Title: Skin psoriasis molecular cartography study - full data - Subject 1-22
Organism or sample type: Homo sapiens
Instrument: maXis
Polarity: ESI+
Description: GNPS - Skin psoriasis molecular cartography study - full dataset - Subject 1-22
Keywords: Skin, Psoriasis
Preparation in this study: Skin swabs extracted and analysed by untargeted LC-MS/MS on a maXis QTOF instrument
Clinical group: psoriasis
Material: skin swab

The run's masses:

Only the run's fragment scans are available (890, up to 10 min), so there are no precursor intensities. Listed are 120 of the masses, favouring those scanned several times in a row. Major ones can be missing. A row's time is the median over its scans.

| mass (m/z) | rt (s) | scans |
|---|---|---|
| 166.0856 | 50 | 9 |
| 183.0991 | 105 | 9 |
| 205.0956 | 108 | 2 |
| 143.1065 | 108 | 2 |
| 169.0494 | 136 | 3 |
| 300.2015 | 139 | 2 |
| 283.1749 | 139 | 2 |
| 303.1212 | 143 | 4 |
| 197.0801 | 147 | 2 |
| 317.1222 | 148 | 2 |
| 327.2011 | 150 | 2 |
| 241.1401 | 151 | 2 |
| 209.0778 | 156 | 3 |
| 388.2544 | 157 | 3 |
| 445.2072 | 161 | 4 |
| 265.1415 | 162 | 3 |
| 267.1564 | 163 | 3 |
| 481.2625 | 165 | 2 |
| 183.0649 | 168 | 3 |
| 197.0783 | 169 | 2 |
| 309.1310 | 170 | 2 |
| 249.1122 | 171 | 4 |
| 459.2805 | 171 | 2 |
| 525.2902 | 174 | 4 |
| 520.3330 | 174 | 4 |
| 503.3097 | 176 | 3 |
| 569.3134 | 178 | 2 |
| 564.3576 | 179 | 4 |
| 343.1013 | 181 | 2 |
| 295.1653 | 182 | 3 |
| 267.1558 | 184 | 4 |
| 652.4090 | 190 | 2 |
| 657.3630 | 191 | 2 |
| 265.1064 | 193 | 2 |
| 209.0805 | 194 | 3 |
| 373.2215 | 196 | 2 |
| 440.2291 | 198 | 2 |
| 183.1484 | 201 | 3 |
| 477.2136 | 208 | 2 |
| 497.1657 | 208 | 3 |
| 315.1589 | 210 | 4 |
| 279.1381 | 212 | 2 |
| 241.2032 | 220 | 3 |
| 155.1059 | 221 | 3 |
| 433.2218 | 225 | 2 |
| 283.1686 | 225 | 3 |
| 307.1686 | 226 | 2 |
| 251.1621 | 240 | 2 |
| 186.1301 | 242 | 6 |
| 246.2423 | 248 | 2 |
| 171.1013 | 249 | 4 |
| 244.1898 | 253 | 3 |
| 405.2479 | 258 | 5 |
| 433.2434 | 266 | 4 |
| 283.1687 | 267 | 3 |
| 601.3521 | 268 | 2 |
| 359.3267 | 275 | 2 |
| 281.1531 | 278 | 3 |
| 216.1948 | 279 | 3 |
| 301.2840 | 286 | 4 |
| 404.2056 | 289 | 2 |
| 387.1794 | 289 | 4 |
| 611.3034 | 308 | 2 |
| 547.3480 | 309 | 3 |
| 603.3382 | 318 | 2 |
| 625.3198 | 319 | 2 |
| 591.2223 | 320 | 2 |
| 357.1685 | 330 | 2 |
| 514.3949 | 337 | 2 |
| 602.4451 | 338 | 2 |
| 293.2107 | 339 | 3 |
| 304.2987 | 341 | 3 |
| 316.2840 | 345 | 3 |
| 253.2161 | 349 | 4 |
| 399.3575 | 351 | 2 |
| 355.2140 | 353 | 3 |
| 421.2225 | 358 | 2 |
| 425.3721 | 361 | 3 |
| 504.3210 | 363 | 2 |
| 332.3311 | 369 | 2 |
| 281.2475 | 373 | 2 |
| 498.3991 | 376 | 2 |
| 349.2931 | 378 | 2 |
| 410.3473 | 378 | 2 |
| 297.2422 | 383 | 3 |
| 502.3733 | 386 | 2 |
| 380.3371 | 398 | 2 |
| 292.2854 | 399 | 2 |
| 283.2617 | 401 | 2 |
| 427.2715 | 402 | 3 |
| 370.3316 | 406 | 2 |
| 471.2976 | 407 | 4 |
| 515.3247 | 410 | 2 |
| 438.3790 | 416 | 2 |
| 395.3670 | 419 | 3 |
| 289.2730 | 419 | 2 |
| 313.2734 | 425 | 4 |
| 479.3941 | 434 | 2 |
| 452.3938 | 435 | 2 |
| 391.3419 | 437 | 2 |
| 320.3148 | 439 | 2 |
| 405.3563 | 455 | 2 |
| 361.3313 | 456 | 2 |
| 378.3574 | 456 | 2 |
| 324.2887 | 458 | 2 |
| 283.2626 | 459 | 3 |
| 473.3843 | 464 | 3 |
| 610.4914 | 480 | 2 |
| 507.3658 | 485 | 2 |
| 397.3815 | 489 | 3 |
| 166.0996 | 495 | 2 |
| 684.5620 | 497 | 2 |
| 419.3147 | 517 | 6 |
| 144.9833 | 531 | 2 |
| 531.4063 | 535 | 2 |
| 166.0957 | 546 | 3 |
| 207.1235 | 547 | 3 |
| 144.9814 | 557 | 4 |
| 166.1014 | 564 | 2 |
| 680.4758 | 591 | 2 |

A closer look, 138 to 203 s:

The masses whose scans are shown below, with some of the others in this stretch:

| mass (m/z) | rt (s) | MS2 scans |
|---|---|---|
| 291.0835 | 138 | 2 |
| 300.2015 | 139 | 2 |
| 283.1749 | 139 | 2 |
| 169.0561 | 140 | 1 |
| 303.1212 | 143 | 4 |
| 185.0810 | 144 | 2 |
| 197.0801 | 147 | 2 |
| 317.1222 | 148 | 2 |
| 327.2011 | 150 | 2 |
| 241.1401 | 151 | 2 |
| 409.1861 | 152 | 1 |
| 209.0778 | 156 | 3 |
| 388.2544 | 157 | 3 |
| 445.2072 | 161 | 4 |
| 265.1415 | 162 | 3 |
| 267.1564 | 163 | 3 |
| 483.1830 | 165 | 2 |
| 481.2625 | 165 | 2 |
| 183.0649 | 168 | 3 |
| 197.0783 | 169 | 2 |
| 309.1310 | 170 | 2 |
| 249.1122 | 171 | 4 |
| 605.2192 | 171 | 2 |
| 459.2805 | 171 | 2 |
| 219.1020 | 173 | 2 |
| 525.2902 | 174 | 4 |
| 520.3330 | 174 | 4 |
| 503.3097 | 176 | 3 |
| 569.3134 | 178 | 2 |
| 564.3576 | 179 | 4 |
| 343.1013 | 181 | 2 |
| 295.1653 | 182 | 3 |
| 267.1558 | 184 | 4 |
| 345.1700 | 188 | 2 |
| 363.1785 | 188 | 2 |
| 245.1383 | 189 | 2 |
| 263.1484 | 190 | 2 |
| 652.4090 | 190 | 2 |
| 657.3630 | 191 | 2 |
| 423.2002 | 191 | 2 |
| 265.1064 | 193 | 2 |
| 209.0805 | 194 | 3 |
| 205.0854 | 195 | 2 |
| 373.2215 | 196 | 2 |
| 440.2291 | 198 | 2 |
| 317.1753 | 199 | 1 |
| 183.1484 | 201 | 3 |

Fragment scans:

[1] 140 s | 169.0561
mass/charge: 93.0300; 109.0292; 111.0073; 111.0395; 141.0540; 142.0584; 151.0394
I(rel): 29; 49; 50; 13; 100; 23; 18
Not annotated.

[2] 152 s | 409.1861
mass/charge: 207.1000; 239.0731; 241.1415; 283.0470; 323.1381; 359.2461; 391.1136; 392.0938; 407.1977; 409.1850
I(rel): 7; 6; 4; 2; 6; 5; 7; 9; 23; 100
Ion formula probably C19H30NaO8+. This ion alone may not settle the call.

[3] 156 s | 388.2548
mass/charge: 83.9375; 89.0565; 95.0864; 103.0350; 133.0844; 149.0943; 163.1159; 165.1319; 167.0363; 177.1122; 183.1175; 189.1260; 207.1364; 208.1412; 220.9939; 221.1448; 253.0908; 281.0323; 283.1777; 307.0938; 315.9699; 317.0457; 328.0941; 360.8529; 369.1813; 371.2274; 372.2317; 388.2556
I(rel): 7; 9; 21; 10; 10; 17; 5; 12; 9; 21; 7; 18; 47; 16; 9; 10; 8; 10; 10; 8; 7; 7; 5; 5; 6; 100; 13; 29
Likely Octaethylene glycol, OCCOCCOCCOCCOCCOCCOCCOCCO (C16H34O9, [M+NH4]+). Likely class: Organooxygen compounds. A better scan would help confirm this.
Assigned peaks:
95.0864: C7H11+
177.1122: C8H17O4+
183.1175: C14H15+
189.1260: C13H17O+
207.1364: C13H19O2+
283.1777: C15H25NO4+•
371.2274: C16H35O9+ (NH3 lost)
388.2556: precursor
Structure candidates for C16H34O9 [M+NH4]+, most likely first:
0.85 Octaethylene glycol, OCCOCCOCCOCCOCCOCCOCCOCCO
0.15 none of these

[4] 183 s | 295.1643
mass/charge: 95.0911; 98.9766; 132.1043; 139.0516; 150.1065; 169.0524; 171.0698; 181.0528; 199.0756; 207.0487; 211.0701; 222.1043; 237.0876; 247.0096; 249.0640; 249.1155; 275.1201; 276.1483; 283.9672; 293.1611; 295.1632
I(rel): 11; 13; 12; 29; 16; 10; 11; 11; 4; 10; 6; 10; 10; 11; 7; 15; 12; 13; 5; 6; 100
Ion formula probably C15H23N2O4+. A better scan would help confirm this.

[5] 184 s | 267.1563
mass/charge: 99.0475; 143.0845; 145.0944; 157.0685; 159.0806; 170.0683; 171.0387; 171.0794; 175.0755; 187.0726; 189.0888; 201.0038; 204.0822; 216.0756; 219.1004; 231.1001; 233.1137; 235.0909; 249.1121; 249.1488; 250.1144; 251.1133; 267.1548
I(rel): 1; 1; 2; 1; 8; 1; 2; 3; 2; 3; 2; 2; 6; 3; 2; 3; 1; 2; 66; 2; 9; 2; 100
Ion formula probably C13H24NaO4+. A better scan would help confirm this.

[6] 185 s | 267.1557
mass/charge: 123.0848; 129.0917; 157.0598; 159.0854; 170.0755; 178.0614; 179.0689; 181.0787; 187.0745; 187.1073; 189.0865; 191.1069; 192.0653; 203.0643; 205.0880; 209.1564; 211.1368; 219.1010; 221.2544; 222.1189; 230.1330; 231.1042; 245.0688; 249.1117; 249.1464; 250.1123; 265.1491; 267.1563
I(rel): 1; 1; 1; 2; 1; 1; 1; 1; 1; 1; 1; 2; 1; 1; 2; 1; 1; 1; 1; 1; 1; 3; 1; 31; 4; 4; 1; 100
Ion formula probably C13H24NaO4+. A better scan would help confirm this.

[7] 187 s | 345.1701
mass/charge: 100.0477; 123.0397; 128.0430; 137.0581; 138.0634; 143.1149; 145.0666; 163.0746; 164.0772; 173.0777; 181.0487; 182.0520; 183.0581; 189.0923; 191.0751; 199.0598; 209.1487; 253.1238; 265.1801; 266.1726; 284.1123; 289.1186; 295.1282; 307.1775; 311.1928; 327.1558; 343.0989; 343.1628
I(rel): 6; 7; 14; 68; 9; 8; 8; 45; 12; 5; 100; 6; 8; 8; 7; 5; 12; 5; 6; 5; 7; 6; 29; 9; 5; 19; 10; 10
C20H25O5+; most likely C20H24O5 as [M+H]+. No structure assigned.

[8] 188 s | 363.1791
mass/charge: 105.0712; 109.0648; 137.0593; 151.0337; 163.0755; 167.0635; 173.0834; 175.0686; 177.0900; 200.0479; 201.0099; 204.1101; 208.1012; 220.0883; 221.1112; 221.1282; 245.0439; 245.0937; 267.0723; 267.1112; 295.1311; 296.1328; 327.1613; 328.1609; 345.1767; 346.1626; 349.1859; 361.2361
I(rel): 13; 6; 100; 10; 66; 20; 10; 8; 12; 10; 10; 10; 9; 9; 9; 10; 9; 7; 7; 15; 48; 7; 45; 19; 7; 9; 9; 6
[M+H]+ of C20H26O6; a weak lead is Secoisolariciresinol, COc1cc(CC(CO)C(CO)Cc2ccc(O)c(OC)c2)ccc1O or something close to it.
Assigned peaks:
109.0648: C7H9O+
137.0593: C8H9O2+
163.0755: C10H11O2+
177.0900: C11H13O2+
200.0479: C12H8O3+•
295.1311: C19H19O3+
327.1613: C20H23O4+ (2 H2O lost)
Structure candidates for C20H26O6 [M+H]+, most likely first:
0.25 Secoisolariciresinol, COc1cc(CC(CO)C(CO)Cc2ccc(O)c(OC)c2)ccc1O
0.08 Tetrahydrodehydrodiconiferyl alcohol, COc1cc(CC(CO)c2cc(CCCO)cc(OC)c2O)ccc1O
0.05 COc1cc(CC(CO)C(CO)Cc2ccc(O)c(CO)c2)ccc1O
0.62 none of these

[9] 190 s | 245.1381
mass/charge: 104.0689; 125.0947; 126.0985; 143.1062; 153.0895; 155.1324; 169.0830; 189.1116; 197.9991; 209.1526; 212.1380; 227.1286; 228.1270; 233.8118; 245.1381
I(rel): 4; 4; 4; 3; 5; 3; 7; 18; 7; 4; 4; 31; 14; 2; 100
Composition C12H21O5+; not identified further. A better scan would help confirm this.

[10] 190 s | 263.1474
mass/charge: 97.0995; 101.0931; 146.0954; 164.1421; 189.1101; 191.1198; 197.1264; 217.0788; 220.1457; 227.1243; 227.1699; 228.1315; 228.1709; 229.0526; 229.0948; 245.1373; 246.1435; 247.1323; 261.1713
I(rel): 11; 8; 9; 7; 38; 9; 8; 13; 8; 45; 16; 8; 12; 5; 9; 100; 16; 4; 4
Ion formula probably C12H23O6+. A better scan would help confirm this.

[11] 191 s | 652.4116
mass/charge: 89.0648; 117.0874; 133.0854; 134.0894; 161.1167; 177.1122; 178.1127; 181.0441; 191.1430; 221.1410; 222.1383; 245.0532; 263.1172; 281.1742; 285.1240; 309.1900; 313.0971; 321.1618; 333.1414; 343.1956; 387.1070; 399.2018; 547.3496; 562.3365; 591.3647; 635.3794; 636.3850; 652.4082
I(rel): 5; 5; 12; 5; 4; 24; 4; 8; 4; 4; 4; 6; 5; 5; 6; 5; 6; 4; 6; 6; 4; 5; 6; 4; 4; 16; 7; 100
Ion formula probably C28H62NO15+. Likely class: Organooxygen compounds.
Assigned peaks:
133.0854: C6H13O3+
161.1167: C8H17O3+
177.1122: C8H17O4+
191.1430: C13H19O+
221.1410: C13H19NO2+•
245.0532: C9H11NO7+•
281.1742: C16H25O4+
309.1900: C14H29O7+
321.1618: C25H21+
343.1956: C14H31O9+
562.3365: C28H50O11+•
635.3794: C28H59O15+ (NH3 lost)
652.4082: precursor

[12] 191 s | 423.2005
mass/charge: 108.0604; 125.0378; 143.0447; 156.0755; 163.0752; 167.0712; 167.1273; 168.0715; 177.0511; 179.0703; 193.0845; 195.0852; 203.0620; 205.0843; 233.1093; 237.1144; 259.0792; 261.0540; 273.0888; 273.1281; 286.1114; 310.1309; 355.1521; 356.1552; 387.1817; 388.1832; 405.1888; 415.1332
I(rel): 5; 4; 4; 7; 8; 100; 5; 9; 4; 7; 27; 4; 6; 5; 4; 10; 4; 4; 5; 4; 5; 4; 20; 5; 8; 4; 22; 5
[M+H]+ of C22H30O8; best candidate, uncertain: 5,5'-Dimethoxysecoisolariciresinol, COc1cc(CC(CO)C(CO)Cc2cc(OC)c(O)c(OC)c2)cc(OC)c1O.
Assigned peaks:
163.0752: C10H11O2+
167.0712: C9H11O3+
179.0703: C10H11O3+
193.0845: C11H13O3+
195.0852: C7H15O6+
205.0843: C12H13O3+
273.1281: C20H17O+
355.1521: C21H23O5+
387.1817: C22H27O6+ (2 H2O lost)
405.1888: C22H29O7+ (H2O lost)
Structure candidates for C22H30O8 [M+H]+, most likely first:
0.53 5,5'-Dimethoxysecoisolariciresinol, COc1cc(CC(CO)C(CO)Cc2cc(OC)c(O)c(OC)c2)cc(OC)c1O
0.47 none of these

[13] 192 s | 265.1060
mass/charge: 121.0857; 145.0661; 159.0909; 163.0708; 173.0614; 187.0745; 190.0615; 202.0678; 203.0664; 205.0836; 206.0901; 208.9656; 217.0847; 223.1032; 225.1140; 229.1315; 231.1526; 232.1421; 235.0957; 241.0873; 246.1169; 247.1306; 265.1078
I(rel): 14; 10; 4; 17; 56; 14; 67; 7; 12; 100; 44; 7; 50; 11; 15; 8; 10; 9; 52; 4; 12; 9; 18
Composition C14H17O5+; not identified further. A better scan would help confirm this.

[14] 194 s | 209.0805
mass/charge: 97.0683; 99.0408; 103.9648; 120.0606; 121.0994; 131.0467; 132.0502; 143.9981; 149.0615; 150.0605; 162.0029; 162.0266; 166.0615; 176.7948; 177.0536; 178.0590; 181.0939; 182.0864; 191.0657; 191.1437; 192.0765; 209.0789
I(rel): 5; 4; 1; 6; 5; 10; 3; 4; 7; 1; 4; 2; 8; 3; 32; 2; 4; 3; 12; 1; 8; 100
C11H13O4+; most likely C11H12O4 as [M+H]+. No structure assigned.

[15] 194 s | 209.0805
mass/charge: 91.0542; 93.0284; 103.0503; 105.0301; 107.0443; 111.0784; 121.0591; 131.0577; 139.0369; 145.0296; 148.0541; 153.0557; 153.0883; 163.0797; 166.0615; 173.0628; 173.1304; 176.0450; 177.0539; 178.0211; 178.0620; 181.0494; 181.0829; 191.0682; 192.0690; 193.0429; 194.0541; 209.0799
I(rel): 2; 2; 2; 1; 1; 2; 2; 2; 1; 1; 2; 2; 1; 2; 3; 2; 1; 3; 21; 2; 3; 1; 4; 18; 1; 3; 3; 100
Composition C11H13O4+; not identified further. A better scan would help confirm this.

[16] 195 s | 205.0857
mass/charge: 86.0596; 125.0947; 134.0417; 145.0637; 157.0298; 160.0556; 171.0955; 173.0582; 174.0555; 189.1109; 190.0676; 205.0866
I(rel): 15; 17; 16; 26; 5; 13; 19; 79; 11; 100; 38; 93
Composition C12H13O3+; not identified further. A better scan would help confirm this.

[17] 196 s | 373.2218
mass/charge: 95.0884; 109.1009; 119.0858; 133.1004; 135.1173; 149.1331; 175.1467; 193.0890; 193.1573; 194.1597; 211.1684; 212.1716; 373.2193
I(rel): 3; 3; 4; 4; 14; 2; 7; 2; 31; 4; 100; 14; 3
[M+H]+ of C19H32O7; a weak lead is CC1=C(CCC(C)OC2OC(CO)C(O)C(O)C2O)C(C)(C)CC(=O)C1 or something close to it. Likely class: Fatty Acyls.
Assigned peaks:
119.0858: C9H11+
135.1173: C10H15+
175.1467: C13H19+
193.1573: C13H21O+
211.1684: C13H23O2+
373.2193: precursor

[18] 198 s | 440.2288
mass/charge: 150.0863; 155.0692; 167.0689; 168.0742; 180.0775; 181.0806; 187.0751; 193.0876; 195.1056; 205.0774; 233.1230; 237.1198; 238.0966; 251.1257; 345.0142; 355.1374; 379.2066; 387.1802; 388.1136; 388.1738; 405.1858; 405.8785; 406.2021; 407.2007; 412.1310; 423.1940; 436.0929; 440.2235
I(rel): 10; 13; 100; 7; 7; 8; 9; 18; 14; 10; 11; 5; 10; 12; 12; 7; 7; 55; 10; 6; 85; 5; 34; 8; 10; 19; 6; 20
Ion formula probably C22H34NO8+.
Assigned peaks:
155.0692: C8H11O3+
167.0689: C9H11O3+
187.0751: C12H11O2+
193.0876: C14H11N+•
251.1257: C14H19O4+
355.1374: C17H23O8+ (C5H11N lost)
387.1802: C22H27O6+ (2 H2O + NH3 lost)
388.1738: C21H26NO6+
440.2235: precursor
Structure candidates for C22H30O8 [M+NH4]+, most likely first:
0.20 5,5'-Dimethoxysecoisolariciresinol, COc1cc(CC(CO)C(CO)Cc2cc(OC)c(O)c(OC)c2)cc(OC)c1O
0.80 none of these

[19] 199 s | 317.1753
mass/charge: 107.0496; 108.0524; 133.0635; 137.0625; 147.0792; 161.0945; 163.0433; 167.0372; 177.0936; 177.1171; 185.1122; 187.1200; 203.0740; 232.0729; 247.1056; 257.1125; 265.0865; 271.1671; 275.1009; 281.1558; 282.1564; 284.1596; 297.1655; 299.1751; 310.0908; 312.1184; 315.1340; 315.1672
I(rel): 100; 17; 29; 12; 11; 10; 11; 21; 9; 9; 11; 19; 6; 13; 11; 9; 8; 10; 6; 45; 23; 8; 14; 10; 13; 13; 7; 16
C19H25O4+; most likely C19H24O4 as [M+H]+. No structure assigned.

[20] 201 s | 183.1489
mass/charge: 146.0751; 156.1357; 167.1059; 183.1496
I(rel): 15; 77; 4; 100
Ion formula probably C10H19N2O+.

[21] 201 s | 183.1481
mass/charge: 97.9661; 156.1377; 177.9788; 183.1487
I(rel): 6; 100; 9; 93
Ion formula probably C10H19N2O+.
Assigned peaks:
156.1377: C9H18NO+ (HCN lost)
183.1487: precursor

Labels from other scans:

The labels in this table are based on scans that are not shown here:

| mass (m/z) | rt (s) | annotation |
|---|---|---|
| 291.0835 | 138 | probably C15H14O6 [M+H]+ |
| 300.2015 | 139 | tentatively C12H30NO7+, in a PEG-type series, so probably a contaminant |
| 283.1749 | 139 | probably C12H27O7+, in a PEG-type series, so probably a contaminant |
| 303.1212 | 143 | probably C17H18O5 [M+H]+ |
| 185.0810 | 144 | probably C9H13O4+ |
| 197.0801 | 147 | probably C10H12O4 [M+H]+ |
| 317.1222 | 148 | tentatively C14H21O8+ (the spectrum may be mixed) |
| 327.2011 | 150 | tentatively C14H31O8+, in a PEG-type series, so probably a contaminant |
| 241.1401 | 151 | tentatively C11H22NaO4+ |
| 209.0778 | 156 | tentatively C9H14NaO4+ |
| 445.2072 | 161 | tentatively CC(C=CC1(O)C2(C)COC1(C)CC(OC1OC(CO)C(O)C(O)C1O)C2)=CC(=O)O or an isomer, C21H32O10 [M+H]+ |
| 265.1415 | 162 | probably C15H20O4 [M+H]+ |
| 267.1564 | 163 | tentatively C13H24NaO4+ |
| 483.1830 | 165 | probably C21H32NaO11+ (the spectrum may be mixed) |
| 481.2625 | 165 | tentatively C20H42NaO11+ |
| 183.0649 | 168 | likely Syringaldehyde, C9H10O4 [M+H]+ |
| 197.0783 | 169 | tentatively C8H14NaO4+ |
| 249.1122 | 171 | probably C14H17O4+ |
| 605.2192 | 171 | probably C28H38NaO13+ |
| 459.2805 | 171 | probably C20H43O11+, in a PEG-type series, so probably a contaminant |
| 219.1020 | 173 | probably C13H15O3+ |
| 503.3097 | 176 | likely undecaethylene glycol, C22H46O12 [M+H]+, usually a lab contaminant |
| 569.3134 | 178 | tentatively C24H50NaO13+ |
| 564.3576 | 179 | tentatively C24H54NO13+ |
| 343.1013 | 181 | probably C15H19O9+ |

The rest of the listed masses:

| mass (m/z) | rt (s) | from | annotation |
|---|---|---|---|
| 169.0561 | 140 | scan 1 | no label |
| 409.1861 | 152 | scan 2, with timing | tentatively C19H30NaO8+, though it may just be [M+K]+ of the molecule that gives 388.2544 (likely Octaethylene glycol), usually a lab contaminant |
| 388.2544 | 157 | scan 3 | likely Octaethylene glycol, C16H34O9 [M+NH4]+, usually a lab contaminant |
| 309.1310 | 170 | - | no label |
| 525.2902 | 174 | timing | probably [M+Na]+ of the molecule that gives 503.3097 (likely undecaethylene glycol), usually a lab contaminant |
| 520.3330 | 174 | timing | probably [M+NH4]+ of the molecule that gives 503.3097 (likely undecaethylene glycol), usually a lab contaminant |
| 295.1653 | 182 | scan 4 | tentatively C15H23N2O4+ |
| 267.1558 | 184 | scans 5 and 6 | tentatively C13H24NaO4+ |
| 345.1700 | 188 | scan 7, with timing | probably [M+H-H2O]+ of the molecule that gives 363.1785 (tentatively Secoisolariciresinol or an isomer) |
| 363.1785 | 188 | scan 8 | tentatively Secoisolariciresinol or an isomer, C20H26O6 [M+H]+ |
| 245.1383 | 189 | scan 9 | probably C12H21O5+ |
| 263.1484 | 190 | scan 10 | tentatively C12H23O6+ |
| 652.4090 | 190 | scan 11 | tentatively C28H62NO15+ |
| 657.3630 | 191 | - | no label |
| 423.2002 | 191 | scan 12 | tentatively 5,5'-Dimethoxysecoisolariciresinol, C22H30O8 [M+H]+ |
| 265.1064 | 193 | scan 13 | probably C14H17O5+ |
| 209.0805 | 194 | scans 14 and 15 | probably C11H12O4 [M+H]+ |
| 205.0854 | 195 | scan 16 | probably C12H13O3+ |
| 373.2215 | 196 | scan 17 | tentatively CC1=C(CCC(C)OC2OC(CO)C(O)C(O)C2O)C(C)(C)CC(=O)C1 or an isomer, C19H32O7 [M+H]+ |
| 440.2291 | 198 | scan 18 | tentatively C22H34NO8+ |
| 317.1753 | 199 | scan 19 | probably C19H24O4 [M+H]+ |
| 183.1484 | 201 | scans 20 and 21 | tentatively C10H19N2O+ |

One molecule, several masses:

- At 176 s, 3 masses probably come from one molecule, likely undecaethylene glycol (C22H46O12), usually a lab contaminant: 503.3097 [M+H]+, 525.2902 [M+Na]+ and 520.3330 [M+NH4]+.
- At 188 s, 2 masses probably come from one molecule, tentatively Secoisolariciresinol or an isomer (C20H26O6): 363.1785 [M+H]+ and 345.1700 [M+H-H2O]+.